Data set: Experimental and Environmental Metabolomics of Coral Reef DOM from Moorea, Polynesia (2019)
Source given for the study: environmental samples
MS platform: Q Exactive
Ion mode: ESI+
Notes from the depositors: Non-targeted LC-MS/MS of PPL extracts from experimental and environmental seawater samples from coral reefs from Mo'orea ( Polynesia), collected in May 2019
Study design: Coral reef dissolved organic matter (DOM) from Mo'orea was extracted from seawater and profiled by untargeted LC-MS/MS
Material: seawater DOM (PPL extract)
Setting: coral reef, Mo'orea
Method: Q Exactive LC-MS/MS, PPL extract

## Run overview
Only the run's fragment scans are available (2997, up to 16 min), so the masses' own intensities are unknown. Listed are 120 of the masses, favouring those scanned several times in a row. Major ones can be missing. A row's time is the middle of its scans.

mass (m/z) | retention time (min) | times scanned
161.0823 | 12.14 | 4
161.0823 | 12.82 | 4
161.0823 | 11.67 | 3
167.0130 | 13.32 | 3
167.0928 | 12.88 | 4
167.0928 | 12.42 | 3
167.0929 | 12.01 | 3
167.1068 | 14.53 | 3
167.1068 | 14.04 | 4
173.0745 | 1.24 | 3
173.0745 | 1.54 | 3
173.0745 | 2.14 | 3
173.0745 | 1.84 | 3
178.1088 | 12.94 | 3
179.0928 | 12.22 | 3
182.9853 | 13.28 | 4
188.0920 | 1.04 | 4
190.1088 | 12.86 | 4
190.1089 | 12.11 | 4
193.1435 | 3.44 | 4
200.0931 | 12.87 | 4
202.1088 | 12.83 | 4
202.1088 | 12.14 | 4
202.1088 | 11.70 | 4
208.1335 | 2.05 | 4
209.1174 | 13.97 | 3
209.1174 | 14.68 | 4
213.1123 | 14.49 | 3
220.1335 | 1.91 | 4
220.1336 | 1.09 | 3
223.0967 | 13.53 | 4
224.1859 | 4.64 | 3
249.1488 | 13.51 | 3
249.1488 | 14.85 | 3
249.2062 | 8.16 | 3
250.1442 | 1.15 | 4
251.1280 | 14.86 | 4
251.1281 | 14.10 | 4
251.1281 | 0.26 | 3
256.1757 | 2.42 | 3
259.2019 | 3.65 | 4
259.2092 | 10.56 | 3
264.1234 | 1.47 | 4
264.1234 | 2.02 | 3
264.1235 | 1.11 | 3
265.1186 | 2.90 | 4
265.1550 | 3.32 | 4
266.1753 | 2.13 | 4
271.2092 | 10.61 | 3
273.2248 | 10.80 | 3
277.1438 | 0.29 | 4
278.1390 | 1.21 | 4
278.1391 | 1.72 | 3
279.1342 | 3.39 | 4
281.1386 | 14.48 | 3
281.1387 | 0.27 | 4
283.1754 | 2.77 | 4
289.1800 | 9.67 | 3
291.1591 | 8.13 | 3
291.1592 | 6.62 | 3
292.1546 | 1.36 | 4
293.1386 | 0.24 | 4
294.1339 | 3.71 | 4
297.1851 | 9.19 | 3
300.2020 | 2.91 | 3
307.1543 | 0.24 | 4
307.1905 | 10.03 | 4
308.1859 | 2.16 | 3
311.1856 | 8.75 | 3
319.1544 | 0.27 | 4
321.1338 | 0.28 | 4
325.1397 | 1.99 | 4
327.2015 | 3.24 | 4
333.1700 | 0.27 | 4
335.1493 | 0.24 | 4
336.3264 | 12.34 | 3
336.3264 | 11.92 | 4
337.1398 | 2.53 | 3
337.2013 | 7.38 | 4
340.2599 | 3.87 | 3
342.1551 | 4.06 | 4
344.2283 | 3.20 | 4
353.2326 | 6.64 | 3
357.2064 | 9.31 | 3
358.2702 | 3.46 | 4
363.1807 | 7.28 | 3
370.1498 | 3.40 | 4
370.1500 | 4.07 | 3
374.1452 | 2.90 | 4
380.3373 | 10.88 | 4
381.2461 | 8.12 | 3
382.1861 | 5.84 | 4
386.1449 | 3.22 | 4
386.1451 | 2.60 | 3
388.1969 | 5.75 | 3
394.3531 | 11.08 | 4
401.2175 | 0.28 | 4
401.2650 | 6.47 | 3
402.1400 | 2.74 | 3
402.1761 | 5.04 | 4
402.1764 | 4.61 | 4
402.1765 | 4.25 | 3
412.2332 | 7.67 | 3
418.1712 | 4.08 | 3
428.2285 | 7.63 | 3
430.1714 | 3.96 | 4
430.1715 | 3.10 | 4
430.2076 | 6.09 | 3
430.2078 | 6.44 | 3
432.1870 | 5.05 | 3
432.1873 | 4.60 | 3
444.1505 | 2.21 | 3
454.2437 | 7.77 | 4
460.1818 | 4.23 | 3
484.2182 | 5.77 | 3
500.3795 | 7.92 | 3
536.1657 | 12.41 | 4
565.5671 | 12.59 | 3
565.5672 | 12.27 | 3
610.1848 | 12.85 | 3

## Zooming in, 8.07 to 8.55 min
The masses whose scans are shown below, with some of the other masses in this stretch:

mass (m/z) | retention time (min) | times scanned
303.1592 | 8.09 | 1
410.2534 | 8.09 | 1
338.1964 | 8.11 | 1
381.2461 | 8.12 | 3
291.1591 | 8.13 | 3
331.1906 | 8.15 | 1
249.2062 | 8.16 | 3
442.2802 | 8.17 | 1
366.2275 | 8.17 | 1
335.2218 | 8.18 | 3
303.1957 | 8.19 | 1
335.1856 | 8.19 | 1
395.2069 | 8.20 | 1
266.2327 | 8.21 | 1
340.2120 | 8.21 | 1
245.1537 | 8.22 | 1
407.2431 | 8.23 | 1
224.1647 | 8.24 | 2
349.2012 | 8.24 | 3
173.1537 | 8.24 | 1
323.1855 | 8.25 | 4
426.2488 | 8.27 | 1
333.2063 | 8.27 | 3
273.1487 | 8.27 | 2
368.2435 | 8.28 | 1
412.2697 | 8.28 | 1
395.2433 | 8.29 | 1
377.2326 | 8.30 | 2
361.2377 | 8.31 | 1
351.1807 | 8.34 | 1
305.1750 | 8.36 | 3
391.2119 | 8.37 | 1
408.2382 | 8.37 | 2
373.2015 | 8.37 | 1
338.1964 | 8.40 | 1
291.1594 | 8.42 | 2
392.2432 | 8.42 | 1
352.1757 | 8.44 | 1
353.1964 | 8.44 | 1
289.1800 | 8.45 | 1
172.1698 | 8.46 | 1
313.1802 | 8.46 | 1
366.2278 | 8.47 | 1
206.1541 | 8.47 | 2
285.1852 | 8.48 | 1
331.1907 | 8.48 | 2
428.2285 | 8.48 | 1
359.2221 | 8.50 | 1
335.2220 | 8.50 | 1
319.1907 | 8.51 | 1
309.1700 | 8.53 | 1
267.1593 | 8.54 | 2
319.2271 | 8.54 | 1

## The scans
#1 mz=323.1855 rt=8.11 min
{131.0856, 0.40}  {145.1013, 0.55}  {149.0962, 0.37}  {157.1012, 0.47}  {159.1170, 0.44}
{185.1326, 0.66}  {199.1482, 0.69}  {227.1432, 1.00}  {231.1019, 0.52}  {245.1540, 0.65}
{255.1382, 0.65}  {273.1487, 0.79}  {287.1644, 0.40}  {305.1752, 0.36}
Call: Likely formula C18H26O5 ([M+H]+, ion C18H27O5+).
Assigned peaks: 305.1752 = C18H25O4+; 287.1644 = C18H23O3+; 273.1487 = C17H21O3+; 255.1382 = C17H19O2+; 245.1540 = C16H21O2+; 227.1432 = C16H19O+; 199.1482 = C15H19+; 185.1326 = C14H17+; 159.1170 = C12H15+; 157.1012 = C12H13+; 149.0962 = C10H13O+; 131.0856 = C10H11+

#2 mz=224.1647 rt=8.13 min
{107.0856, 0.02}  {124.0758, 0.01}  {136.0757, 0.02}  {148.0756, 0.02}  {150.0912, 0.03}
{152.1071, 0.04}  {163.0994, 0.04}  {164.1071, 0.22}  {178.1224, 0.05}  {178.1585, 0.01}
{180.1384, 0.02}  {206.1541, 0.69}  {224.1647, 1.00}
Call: Likely formula C13H21NO2 ([M+H]+, ion C13H22NO2+).
Assigned peaks: 224.1647 = C13H22NO2+ precursor; 206.1541 = C13H20NO+; 178.1224 = C11H16NO+; 164.1071 = C10H14NO+; 152.1071 = C9H14NO+; 150.0912 = C9H12NO+

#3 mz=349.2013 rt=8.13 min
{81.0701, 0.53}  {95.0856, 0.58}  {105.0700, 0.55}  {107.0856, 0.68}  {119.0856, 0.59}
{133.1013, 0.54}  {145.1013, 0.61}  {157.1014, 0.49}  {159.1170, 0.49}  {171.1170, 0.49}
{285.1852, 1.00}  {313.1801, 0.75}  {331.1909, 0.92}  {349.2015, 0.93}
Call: The ion is C20H29O5+.
Assigned peaks: 349.2015 = C20H29O5+ precursor; 331.1909 = C20H27O4+; 313.1801 = C20H25O3+; 285.1852 = C19H25O2+; 171.1170 = C13H15+; 159.1170 = C12H15+; 157.1014 = C12H13+; 119.0856 = C9H11+; 107.0856 = C8H11+; 105.0700 = C8H9+; 95.0856 = C7H11+; 81.0701 = C6H9+

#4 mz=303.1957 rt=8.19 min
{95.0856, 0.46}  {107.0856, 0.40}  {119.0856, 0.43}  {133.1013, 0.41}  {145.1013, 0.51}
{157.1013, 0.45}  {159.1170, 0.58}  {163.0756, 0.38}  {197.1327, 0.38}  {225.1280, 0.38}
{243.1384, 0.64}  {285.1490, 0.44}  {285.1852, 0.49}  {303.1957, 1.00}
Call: The ion is C19H27O3+.
Assigned peaks: 303.1957 = C19H27O3+ precursor; 285.1852 = C19H25O2+; 243.1384 = C16H19O2+; 225.1280 = C16H17O+; 197.1327 = C15H17+; 163.0756 = C10H11O2+; 159.1170 = C12H15+; 157.1013 = C12H13+; 119.0856 = C9H11+; 107.0856 = C8H11+; 95.0856 = C7H11+

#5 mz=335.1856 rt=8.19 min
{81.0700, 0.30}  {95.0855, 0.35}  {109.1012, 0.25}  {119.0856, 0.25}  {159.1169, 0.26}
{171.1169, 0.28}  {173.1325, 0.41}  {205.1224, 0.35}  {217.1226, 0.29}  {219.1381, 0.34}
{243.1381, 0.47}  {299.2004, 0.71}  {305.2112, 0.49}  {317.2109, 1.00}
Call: The ion is C19H27O5+. This scan alone may not settle the call.
Assigned peaks: 243.1381 = C16H19O2+; 219.1381 = C14H19O2+; 217.1226 = C14H17O2+; 205.1224 = C13H17O2+; 173.1325 = C13H17+; 171.1169 = C13H15+; 159.1169 = C12H15+; 119.0856 = C9H11+; 109.1012 = C8H13+; 95.0855 = C7H11+; 81.0700 = C6H9+

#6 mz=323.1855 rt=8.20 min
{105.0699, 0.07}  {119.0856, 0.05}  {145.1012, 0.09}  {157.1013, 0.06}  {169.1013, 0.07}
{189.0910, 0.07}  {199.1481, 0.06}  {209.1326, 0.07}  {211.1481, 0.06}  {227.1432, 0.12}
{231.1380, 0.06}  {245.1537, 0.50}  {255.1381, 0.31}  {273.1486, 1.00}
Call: Likely formula C18H26O5 ([M+H]+, ion C18H27O5+).
Assigned peaks: 273.1486 = C17H21O3+; 255.1381 = C17H19O2+; 245.1537 = C16H21O2+; 231.1380 = C15H19O2+; 227.1432 = C16H19O+; 211.1481 = C16H19+; 209.1326 = C16H17+; 199.1481 = C15H19+; 189.0910 = C12H13O2+; 169.1013 = C13H13+; 157.1013 = C12H13+; 119.0856 = C9H11+; 105.0699 = C8H9+

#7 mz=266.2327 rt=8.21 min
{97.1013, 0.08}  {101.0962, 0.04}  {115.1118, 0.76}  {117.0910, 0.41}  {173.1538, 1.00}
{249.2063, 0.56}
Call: Likely Tri(propylene glycol) butyl ether, CCCCOCC(C)OCC(C)OCC(C)O (C13H28O4, [M+NH4]+). Likely class: Organooxygen compounds.
Structure candidates for C13H28O4 [M+NH4]+, most likely first: Tri(propylene glycol) butyl ether, CCCCOCC(C)OCC(C)OCC(C)O, p=71%; 3-[3-(3-butoxypropoxy)propoxy]propan-1-ol, CCCCOCCCOCCCOCCCO, p=8%; none of these, p=21%
Assigned peaks: 249.2063 = C13H29O4+; 173.1538 = C10H21O2+ (piece *C(C)COC(C)COCCCC); 117.0910 = C6H13O2+ (piece *CC(C)OCC(C)O); 115.1118 = C7H15O+ (piece *C(C)COCCCC); 101.0962 = C6H13O+; 97.1013 = C7H13+

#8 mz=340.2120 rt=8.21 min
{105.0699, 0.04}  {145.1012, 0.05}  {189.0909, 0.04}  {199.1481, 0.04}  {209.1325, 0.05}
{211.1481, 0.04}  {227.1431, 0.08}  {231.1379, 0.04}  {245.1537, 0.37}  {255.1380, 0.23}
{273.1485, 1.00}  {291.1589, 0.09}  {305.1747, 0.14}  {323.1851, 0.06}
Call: The ion is C18H30NO5+.
Assigned peaks: 323.1851 = C18H27O5+; 305.1747 = C18H25O4+; 291.1589 = C17H23O4+; 273.1485 = C17H21O3+; 255.1380 = C17H19O2+; 245.1537 = C16H21O2+; 227.1431 = C16H19O+; 211.1481 = C16H19+; 209.1325 = C16H17+

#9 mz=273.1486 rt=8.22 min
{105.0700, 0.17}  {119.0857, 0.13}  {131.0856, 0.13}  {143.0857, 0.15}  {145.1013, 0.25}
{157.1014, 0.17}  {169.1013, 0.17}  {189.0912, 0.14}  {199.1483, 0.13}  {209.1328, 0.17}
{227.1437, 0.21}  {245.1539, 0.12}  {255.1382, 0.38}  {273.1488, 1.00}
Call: Level 3: related to the [M+H-H2O]+ ion of parthenolide, C=C1C(=O)OC2C1CCC(C)=CCCC1(C)OC21, with +C2H2O (+42.0106 Da). Ion formula C17H21O3+. The formula is firmer than the structure.
Assigned peaks: 273.1488 = C17H21O3+ precursor; 255.1382 = C17H19O2+; 245.1539 = C16H21O2+; 227.1437 = C16H19O+; 189.0912 = C12H13O2+; 169.1013 = C13H13+; 157.1014 = C12H13+; 143.0857 = C11H11+; 131.0856 = C10H11+; 119.0857 = C9H11+; 105.0700 = C8H9+

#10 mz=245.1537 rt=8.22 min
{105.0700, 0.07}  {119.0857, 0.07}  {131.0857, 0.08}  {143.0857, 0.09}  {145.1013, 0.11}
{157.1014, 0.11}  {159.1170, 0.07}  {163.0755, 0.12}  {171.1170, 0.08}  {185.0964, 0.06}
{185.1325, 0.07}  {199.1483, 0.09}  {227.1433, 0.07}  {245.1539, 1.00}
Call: The ion is C16H21O2+.
Assigned peaks: 245.1539 = C16H21O2+ precursor; 227.1433 = C16H19O+; 199.1483 = C15H19+; 185.1325 = C14H17+; 185.0964 = C13H13O+; 171.1170 = C13H15+; 163.0755 = C10H11O2+; 159.1170 = C12H15+; 157.1014 = C12H13+; 143.0857 = C11H11+; 131.0857 = C10H11+; 119.0857 = C9H11+; 105.0700 = C8H9+

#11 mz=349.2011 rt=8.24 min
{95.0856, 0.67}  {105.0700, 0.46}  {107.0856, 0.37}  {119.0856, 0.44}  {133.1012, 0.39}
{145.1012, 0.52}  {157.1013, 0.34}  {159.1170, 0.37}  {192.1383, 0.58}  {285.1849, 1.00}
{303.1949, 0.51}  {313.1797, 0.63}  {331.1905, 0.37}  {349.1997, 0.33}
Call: The ion is C20H29O5+.
Assigned peaks: 349.1997 = C20H29O5+ precursor; 331.1905 = C20H27O4+; 313.1797 = C20H25O3+; 303.1949 = C19H27O3+; 285.1849 = C19H25O2+; 159.1170 = C12H15+; 157.1013 = C12H13+; 119.0856 = C9H11+; 107.0856 = C8H11+; 105.0700 = C8H9+; 95.0856 = C7H11+

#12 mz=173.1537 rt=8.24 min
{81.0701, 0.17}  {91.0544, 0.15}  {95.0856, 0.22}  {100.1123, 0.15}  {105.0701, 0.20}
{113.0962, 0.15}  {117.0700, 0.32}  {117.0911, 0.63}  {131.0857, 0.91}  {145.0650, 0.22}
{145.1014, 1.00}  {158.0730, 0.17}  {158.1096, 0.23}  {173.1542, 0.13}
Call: Likely formula C10H20O2 ([M+H]+, ion C10H21O2+).

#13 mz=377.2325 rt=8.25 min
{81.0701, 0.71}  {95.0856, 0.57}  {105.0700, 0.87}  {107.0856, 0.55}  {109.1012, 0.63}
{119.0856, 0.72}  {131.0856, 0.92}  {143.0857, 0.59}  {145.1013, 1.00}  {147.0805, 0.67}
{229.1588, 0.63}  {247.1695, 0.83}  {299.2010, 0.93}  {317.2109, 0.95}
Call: Likely formula C22H32O5 ([M+H]+, ion C22H33O5+).
Assigned peaks: 317.2109 = C20H29O3+; 299.2010 = C20H27O2+; 247.1695 = C16H23O2+; 229.1588 = C16H21O+; 147.0805 = C10H11O+; 143.0857 = C11H11+; 131.0856 = C10H11+; 119.0856 = C9H11+; 109.1012 = C8H13+; 107.0856 = C8H11+; 105.0700 = C8H9+; 95.0856 = C7H11+; 81.0701 = C6H9+

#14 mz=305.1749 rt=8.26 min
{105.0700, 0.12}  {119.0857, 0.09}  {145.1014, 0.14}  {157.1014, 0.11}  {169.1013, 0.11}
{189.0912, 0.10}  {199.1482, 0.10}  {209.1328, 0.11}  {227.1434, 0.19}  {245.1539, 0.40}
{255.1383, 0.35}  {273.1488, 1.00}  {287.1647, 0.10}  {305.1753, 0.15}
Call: The ion is C18H25O4+.
Assigned peaks: 305.1753 = C18H25O4+ precursor; 287.1647 = C18H23O3+; 273.1488 = C17H21O3+; 255.1383 = C17H19O2+; 245.1539 = C16H21O2+; 227.1434 = C16H19O+; 209.1328 = C16H17+; 199.1482 = C15H19+; 189.0912 = C12H13O2+; 169.1013 = C13H13+; 157.1014 = C12H13+; 119.0857 = C9H11+; 105.0700 = C8H9+

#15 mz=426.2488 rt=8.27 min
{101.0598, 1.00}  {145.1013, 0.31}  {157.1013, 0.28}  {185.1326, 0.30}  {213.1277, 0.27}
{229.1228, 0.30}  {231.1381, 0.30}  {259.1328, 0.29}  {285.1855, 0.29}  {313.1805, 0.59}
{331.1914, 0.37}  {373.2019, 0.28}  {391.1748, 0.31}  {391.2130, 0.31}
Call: Likely formula C22H32O7 ([M+NH4]+, ion C22H36NO7+).
Assigned peaks: 391.2130 = C22H31O6+; 373.2019 = C22H29O5+; 331.1914 = C20H27O4+; 313.1805 = C20H25O3+; 285.1855 = C19H25O2+; 231.1381 = C15H19O2+; 229.1228 = C15H17O2+; 213.1277 = C15H17O+; 185.1326 = C14H17+; 157.1013 = C12H13+; 101.0598 = C5H9O2+

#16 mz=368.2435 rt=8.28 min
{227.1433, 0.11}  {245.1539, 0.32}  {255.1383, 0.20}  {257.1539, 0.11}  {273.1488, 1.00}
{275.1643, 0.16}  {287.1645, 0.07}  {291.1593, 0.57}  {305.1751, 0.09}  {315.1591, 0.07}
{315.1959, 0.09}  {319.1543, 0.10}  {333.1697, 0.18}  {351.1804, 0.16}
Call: Likely formula C20H30O5 ([M+NH4]+, ion C20H34NO5+).
Assigned peaks: 315.1959 = C20H27O3+; 305.1751 = C18H25O4+; 291.1593 = C17H23O4+; 287.1645 = C18H23O3+; 275.1643 = C17H23O3+; 273.1488 = C17H21O3+; 257.1539 = C17H21O2+; 255.1383 = C17H19O2+

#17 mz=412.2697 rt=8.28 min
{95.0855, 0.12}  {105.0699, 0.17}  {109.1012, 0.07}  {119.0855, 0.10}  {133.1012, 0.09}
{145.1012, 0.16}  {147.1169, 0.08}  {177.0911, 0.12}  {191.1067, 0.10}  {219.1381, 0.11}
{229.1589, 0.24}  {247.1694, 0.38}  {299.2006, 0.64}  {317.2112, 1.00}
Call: Likely formula C22H34O6 ([M+NH4]+, ion C22H38NO6+).
Assigned peaks: 317.2112 = C20H29O3+; 299.2006 = C20H27O2+; 247.1694 = C16H23O2+; 219.1381 = C14H19O2+; 191.1067 = C12H15O2+; 177.0911 = C11H13O2+; 147.1169 = C11H15+; 119.0855 = C9H11+; 109.1012 = C8H13+; 105.0699 = C8H9+; 95.0855 = C7H11+

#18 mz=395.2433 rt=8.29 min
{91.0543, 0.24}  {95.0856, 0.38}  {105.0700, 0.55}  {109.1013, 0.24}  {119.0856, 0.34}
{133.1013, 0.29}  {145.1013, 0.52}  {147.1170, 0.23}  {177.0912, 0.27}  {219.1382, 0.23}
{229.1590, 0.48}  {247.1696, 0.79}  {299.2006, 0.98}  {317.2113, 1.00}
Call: Comes out with scan 17, and the two masses fit one molecule, C22H34O6, as [M+NH4]+ there and [M+H]+ here. The ion is then C22H35O6+.
Assigned peaks: 317.2113 = C20H29O3+; 299.2006 = C20H27O2+; 247.1696 = C16H23O2+; 229.1590 = C16H21O+; 219.1382 = C14H19O2+; 177.0912 = C11H13O2+; 147.1170 = C11H15+; 119.0856 = C9H11+; 109.1013 = C8H13+; 105.0700 = C8H9+; 95.0856 = C7H11+; 91.0543 = C7H7+

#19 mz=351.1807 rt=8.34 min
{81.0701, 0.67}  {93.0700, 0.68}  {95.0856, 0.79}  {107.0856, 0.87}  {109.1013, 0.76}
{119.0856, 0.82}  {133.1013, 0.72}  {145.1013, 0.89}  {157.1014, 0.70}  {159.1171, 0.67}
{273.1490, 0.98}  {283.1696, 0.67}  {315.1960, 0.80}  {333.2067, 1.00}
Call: Likely formula C19H26O6 ([M+H]+, ion C19H27O6+).
Assigned peaks: 273.1490 = C17H21O3+; 159.1171 = C12H15+; 157.1014 = C12H13+; 119.0856 = C9H11+; 109.1013 = C8H13+; 107.0856 = C8H11+; 95.0856 = C7H11+; 93.0700 = C7H9+; 81.0701 = C6H9+

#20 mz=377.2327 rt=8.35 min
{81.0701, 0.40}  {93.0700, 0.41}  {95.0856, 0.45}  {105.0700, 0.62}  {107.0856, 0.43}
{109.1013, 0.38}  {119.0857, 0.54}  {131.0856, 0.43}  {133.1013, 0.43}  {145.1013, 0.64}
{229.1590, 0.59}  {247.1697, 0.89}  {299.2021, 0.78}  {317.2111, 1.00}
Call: Appears at about the same time as scan 17, and the two masses fit one molecule, C22H34O6, as [M+NH4]+ there and [M+H-H2O]+ here. The ion is then C22H33O5+.
Assigned peaks: 317.2111 = C20H29O3+; 247.1697 = C16H23O2+; 229.1590 = C16H21O+; 131.0856 = C10H11+; 119.0857 = C9H11+; 109.1013 = C8H13+; 107.0856 = C8H11+; 105.0700 = C8H9+; 95.0856 = C7H11+; 93.0700 = C7H9+; 81.0701 = C6H9+

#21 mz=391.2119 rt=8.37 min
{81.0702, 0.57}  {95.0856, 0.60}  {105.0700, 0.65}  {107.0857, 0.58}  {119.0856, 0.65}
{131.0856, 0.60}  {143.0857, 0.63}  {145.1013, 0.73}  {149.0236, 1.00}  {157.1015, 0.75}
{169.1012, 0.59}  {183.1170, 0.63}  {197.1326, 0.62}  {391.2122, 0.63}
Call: The ion is C22H31O6+.
Assigned peaks: 391.2122 = C22H31O6+ precursor; 197.1326 = C15H17+; 183.1170 = C14H15+; 169.1012 = C13H13+; 157.1015 = C12H13+; 149.0236 = C8H5O3+; 143.0857 = C11H11+; 131.0856 = C10H11+; 119.0856 = C9H11+; 107.0857 = C8H11+; 105.0700 = C8H9+; 95.0856 = C7H11+; 81.0702 = C6H9+

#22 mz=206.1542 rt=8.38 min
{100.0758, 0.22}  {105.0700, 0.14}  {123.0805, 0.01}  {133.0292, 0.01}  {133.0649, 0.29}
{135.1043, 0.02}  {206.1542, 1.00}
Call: The ion is C13H20NO+.
Assigned peaks: 206.1542 = C13H20NO+ precursor; 133.0649 = C9H9O+; 105.0700 = C8H9+; 100.0758 = C5H10NO+

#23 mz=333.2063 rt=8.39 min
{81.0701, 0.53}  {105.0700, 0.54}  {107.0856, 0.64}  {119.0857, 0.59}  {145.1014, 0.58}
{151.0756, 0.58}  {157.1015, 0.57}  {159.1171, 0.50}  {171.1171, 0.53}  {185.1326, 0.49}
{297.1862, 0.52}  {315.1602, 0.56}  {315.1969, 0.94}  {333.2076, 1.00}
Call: The ion is C20H29O4+.
Assigned peaks: 333.2076 = C20H29O4+ precursor; 297.1862 = C20H25O2+; 185.1326 = C14H17+; 171.1171 = C13H15+; 159.1171 = C12H15+; 157.1015 = C12H13+; 151.0756 = C9H11O2+; 119.0857 = C9H11+; 107.0856 = C8H11+; 105.0700 = C8H9+; 81.0701 = C6H9+

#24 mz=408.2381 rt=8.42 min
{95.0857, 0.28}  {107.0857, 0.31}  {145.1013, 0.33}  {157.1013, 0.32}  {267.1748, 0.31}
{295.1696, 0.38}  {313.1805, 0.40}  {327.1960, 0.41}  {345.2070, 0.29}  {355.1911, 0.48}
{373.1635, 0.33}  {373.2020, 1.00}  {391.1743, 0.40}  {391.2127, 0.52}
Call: Likely formula C22H30O6 ([M+NH4]+, ion C22H34NO6+).
Assigned peaks: 391.2127 = C22H31O6+; 373.2020 = C22H29O5+; 355.1911 = C22H27O4+; 345.2070 = C21H29O4+; 327.1960 = C21H27O3+; 313.1805 = C20H25O3+; 295.1696 = C20H23O2+; 267.1748 = C19H23O+; 157.1013 = C12H13+; 107.0857 = C8H11+; 95.0857 = C7H11+

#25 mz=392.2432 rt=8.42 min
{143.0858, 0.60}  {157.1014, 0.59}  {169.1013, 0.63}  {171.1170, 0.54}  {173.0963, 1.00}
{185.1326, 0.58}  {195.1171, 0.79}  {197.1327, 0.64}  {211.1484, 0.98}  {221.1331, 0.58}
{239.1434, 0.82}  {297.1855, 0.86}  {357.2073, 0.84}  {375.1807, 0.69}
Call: Likely formula C22H30O5 ([M+NH4]+, ion C22H34NO5+).
Assigned peaks: 357.2073 = C22H29O4+; 297.1855 = C20H25O2+; 211.1484 = C16H19+; 197.1327 = C15H17+; 195.1171 = C15H15+; 185.1326 = C14H17+; 173.0963 = C12H13O+; 171.1170 = C13H15+; 169.1013 = C13H13+; 157.1014 = C12H13+; 143.0858 = C11H11+

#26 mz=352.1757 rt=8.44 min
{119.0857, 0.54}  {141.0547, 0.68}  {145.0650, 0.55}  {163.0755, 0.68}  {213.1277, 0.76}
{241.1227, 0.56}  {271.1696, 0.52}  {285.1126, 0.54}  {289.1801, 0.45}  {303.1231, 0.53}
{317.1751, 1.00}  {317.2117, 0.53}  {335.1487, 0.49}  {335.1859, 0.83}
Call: Likely formula C18H22O6 ([M+NH4]+, ion C18H26NO6+).
Assigned peaks: 335.1487 = C18H23O6+; 303.1231 = C17H19O5+; 285.1126 = C17H17O4+; 241.1227 = C16H17O2+; 213.1277 = C15H17O+; 163.0755 = C10H11O2+; 145.0650 = C10H9O+; 141.0547 = C7H9O3+; 119.0857 = C9H11+

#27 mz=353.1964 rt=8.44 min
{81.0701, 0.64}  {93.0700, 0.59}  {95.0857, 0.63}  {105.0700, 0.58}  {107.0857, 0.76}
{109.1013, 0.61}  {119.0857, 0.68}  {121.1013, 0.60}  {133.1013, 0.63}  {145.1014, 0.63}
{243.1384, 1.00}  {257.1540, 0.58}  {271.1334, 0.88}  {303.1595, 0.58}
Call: The ion is C19H29O6+.
Assigned peaks: 303.1595 = C18H23O4+; 271.1334 = C17H19O3+; 257.1540 = C17H21O2+; 243.1384 = C16H19O2+; 119.0857 = C9H11+; 109.1013 = C8H13+; 107.0857 = C8H11+; 105.0700 = C8H9+; 95.0857 = C7H11+; 93.0700 = C7H9+; 81.0701 = C6H9+

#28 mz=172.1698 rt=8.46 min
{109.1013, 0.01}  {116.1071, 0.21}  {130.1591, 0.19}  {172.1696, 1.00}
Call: Likely formula C10H21NO ([M+H]+, ion C10H22NO+).
Structure candidates for C10H21NO [M+H]+, most likely first: N,N-Dibutylacetamide, CCCCN(CCCC)C(C)=O, p=17%; none of these, p=83%
Assigned peaks: 172.1696 = C10H22NO+ precursor; 130.1591 = C8H20N+; 116.1071 = C6H14NO+

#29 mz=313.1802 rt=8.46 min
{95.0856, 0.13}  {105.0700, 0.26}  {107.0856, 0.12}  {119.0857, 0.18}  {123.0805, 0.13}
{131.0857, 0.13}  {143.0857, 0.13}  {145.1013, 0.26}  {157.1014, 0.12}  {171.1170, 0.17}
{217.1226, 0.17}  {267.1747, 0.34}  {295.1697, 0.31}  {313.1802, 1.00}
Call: The ion is C20H25O3+.
Assigned peaks: 313.1802 = C20H25O3+ precursor; 295.1697 = C20H23O2+; 267.1747 = C19H23O+; 217.1226 = C14H17O2+; 171.1170 = C13H15+; 157.1014 = C12H13+; 143.0857 = C11H11+; 131.0857 = C10H11+; 123.0805 = C8H11O+; 119.0857 = C9H11+; 107.0856 = C8H11+; 105.0700 = C8H9+; 95.0856 = C7H11+

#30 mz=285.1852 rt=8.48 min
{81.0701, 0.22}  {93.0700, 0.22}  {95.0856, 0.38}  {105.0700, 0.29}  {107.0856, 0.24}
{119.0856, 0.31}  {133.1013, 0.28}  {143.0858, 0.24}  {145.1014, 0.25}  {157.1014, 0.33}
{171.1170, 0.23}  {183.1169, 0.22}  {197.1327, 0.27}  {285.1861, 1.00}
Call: The ion is C19H25O2+.
Assigned peaks: 285.1861 = C19H25O2+ precursor; 197.1327 = C15H17+; 183.1169 = C14H15+; 171.1170 = C13H15+; 157.1014 = C12H13+; 143.0858 = C11H11+; 119.0856 = C9H11+; 107.0856 = C8H11+; 105.0700 = C8H9+; 95.0856 = C7H11+; 93.0700 = C7H9+; 81.0701 = C6H9+

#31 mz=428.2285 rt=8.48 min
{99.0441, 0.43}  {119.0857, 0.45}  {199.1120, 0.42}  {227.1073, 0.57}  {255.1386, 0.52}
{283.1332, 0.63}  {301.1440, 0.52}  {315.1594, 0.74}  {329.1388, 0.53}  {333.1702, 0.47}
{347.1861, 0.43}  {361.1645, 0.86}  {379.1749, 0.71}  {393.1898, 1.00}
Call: Likely formula C21H30O8 ([M+NH4]+, ion C21H34NO8+).
Assigned peaks: 379.1749 = C20H27O7+; 361.1645 = C20H25O6+; 347.1861 = C20H27O5+; 333.1702 = C19H25O5+; 329.1388 = C19H21O5+; 315.1594 = C19H23O4+; 301.1440 = C18H21O4+; 283.1332 = C18H19O3+; 227.1073 = C15H15O2+; 199.1120 = C14H15O+; 119.0857 = C9H11+; 99.0441 = C5H7O2+

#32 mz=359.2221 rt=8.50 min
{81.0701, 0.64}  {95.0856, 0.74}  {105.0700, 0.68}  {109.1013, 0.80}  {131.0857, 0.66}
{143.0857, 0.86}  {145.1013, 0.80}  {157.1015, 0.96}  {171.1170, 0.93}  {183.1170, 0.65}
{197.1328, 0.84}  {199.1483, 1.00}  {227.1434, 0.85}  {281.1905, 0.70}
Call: The ion is C22H31O4+.
Assigned peaks: 281.1905 = C20H25O+; 227.1434 = C16H19O+; 199.1483 = C15H19+; 197.1328 = C15H17+; 183.1170 = C14H15+; 171.1170 = C13H15+; 157.1015 = C12H13+; 143.0857 = C11H11+; 131.0857 = C10H11+; 109.1013 = C8H13+; 105.0700 = C8H9+; 95.0856 = C7H11+; 81.0701 = C6H9+

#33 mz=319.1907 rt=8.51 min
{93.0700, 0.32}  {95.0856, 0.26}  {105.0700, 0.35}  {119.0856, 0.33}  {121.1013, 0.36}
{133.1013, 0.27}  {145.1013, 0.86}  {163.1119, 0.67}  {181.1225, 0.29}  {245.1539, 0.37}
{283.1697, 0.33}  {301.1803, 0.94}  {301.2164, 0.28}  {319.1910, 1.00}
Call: The ion is C19H27O4+.
Assigned peaks: 319.1910 = C19H27O4+ precursor; 301.1803 = C19H25O3+; 283.1697 = C19H23O2+; 245.1539 = C16H21O2+; 181.1225 = C11H17O2+; 163.1119 = C11H15O+; 119.0856 = C9H11+; 105.0700 = C8H9+; 95.0856 = C7H11+; 93.0700 = C7H9+

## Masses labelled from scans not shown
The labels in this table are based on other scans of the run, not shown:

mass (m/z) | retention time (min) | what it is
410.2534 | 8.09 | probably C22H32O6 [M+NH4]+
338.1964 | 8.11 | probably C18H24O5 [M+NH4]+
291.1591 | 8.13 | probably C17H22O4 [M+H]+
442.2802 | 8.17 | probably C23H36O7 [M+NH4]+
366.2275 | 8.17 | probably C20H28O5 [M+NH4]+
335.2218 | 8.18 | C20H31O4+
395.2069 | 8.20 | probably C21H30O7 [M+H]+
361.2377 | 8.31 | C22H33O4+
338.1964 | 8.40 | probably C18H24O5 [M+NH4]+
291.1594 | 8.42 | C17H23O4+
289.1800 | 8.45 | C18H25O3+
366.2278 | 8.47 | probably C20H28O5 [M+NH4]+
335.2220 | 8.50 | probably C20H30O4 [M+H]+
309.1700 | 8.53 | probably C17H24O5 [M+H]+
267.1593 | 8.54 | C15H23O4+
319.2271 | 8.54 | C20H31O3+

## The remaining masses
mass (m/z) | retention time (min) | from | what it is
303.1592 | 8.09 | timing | probably [M+H-H2O]+ of the molecule that gives 338.1964 (C18H24O5)
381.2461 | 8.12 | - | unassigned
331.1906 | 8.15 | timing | probably [M+H-H2O]+ of the molecule that gives 366.2275 (C20H28O5)
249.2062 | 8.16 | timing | probably [M+H]+ of the molecule that gives 266.2327 (likely Tri(propylene glycol) butyl ether), usually a lab contaminant
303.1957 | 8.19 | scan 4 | C19H27O3+
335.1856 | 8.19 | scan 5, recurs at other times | probably C19H27O5+ (perhaps background, or a peak's tail)
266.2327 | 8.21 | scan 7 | likely Tri(propylene glycol) butyl ether, C13H28O4 [M+NH4]+, usually a lab contaminant
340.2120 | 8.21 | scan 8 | C18H30NO5+
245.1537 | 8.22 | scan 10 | C16H21O2+
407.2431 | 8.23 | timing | probably [M+H-H2O]+ of the molecule that gives 442.2802 (C23H36O7)
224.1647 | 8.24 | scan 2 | probably C13H21NO2 [M+H]+
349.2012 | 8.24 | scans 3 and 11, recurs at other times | C20H29O5+ (perhaps background, or a peak's tail)
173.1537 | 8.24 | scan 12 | probably C10H20O2 [M+H]+
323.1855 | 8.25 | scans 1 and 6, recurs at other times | probably C18H26O5 [M+H]+ (perhaps background, or a peak's tail)
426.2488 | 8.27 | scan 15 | probably C22H32O7 [M+NH4]+
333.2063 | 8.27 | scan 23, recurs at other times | C20H29O4+ (perhaps background, or a peak's tail)
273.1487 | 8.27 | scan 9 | C17H21O3+
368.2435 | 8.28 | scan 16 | probably C20H30O5 [M+NH4]+
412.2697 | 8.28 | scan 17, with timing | probably [M+NH4]+ of the molecule that gives 395.2433 (C22H34O6)
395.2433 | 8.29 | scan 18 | probably C22H34O6 [M+H]+
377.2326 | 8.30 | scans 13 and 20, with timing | probably [M+H-H2O]+ of the molecule that gives 395.2433 (C22H34O6)
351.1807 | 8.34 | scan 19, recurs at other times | probably C19H26O6 [M+H]+ (perhaps background, or a peak's tail)
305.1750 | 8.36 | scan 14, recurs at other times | C18H25O4+ (perhaps background, or a peak's tail)
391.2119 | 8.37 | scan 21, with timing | probably [M+H]+ of the molecule that gives 408.2382 (C22H30O6)
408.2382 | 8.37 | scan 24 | probably C22H30O6 [M+NH4]+
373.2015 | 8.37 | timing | probably [M+H-H2O]+ of the molecule that gives 408.2382 (C22H30O6)
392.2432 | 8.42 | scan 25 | probably C22H30O5 [M+NH4]+
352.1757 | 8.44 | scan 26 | probably C18H22O6 [M+NH4]+
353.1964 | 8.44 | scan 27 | C19H29O6+
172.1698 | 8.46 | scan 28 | probably C10H21NO [M+H]+
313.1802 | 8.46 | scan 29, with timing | probably [M+H-2H2O]+ of the molecule that gives 366.2278 (C20H28O5)
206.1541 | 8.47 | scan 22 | C13H20NO+
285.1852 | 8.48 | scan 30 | C19H25O2+
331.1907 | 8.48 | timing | probably [M+H-H2O]+ of the molecule that gives 366.2278 (C20H28O5)
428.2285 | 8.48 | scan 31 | probably C21H30O8 [M+NH4]+
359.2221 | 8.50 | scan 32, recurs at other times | C22H31O4+ (perhaps background, or a peak's tail)
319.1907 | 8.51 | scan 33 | C19H27O4+

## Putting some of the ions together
- At 8.11 min, 2 masses probably come from one molecule, C18H24O5: 338.1964 [M+NH4]+ and 303.1592 [M+H-H2O]+.
- At 8.17 min, 2 masses probably come from one molecule, C23H36O7: 442.2802 [M+NH4]+ and 407.2431 [M+H-H2O]+.
- At 8.17 min, 2 masses probably come from one molecule, C20H28O5: 366.2275 [M+NH4]+ and 331.1906 [M+H-H2O]+.
- At 8.21 min, 2 masses probably come from one molecule, likely Tri(propylene glycol) butyl ether (C13H28O4), usually a lab contaminant: 266.2327 [M+NH4]+ and 249.2062 [M+H]+.
- At 8.29 min, 3 masses probably come from one molecule, C22H34O6: 395.2433 [M+H]+, 412.2697 [M+NH4]+ and 377.2326 [M+H-H2O]+.
- At 8.37 min, 3 masses probably come from one molecule, C22H30O6: 408.2382 [M+NH4]+, 391.2119 [M+H]+ and 373.2015 [M+H-H2O]+.
- At 8.47 min, 3 masses probably come from one molecule, C20H28O5: 366.2278 [M+NH4]+, 331.1907 [M+H-H2O]+ and 313.1802 [M+H-2H2O]+.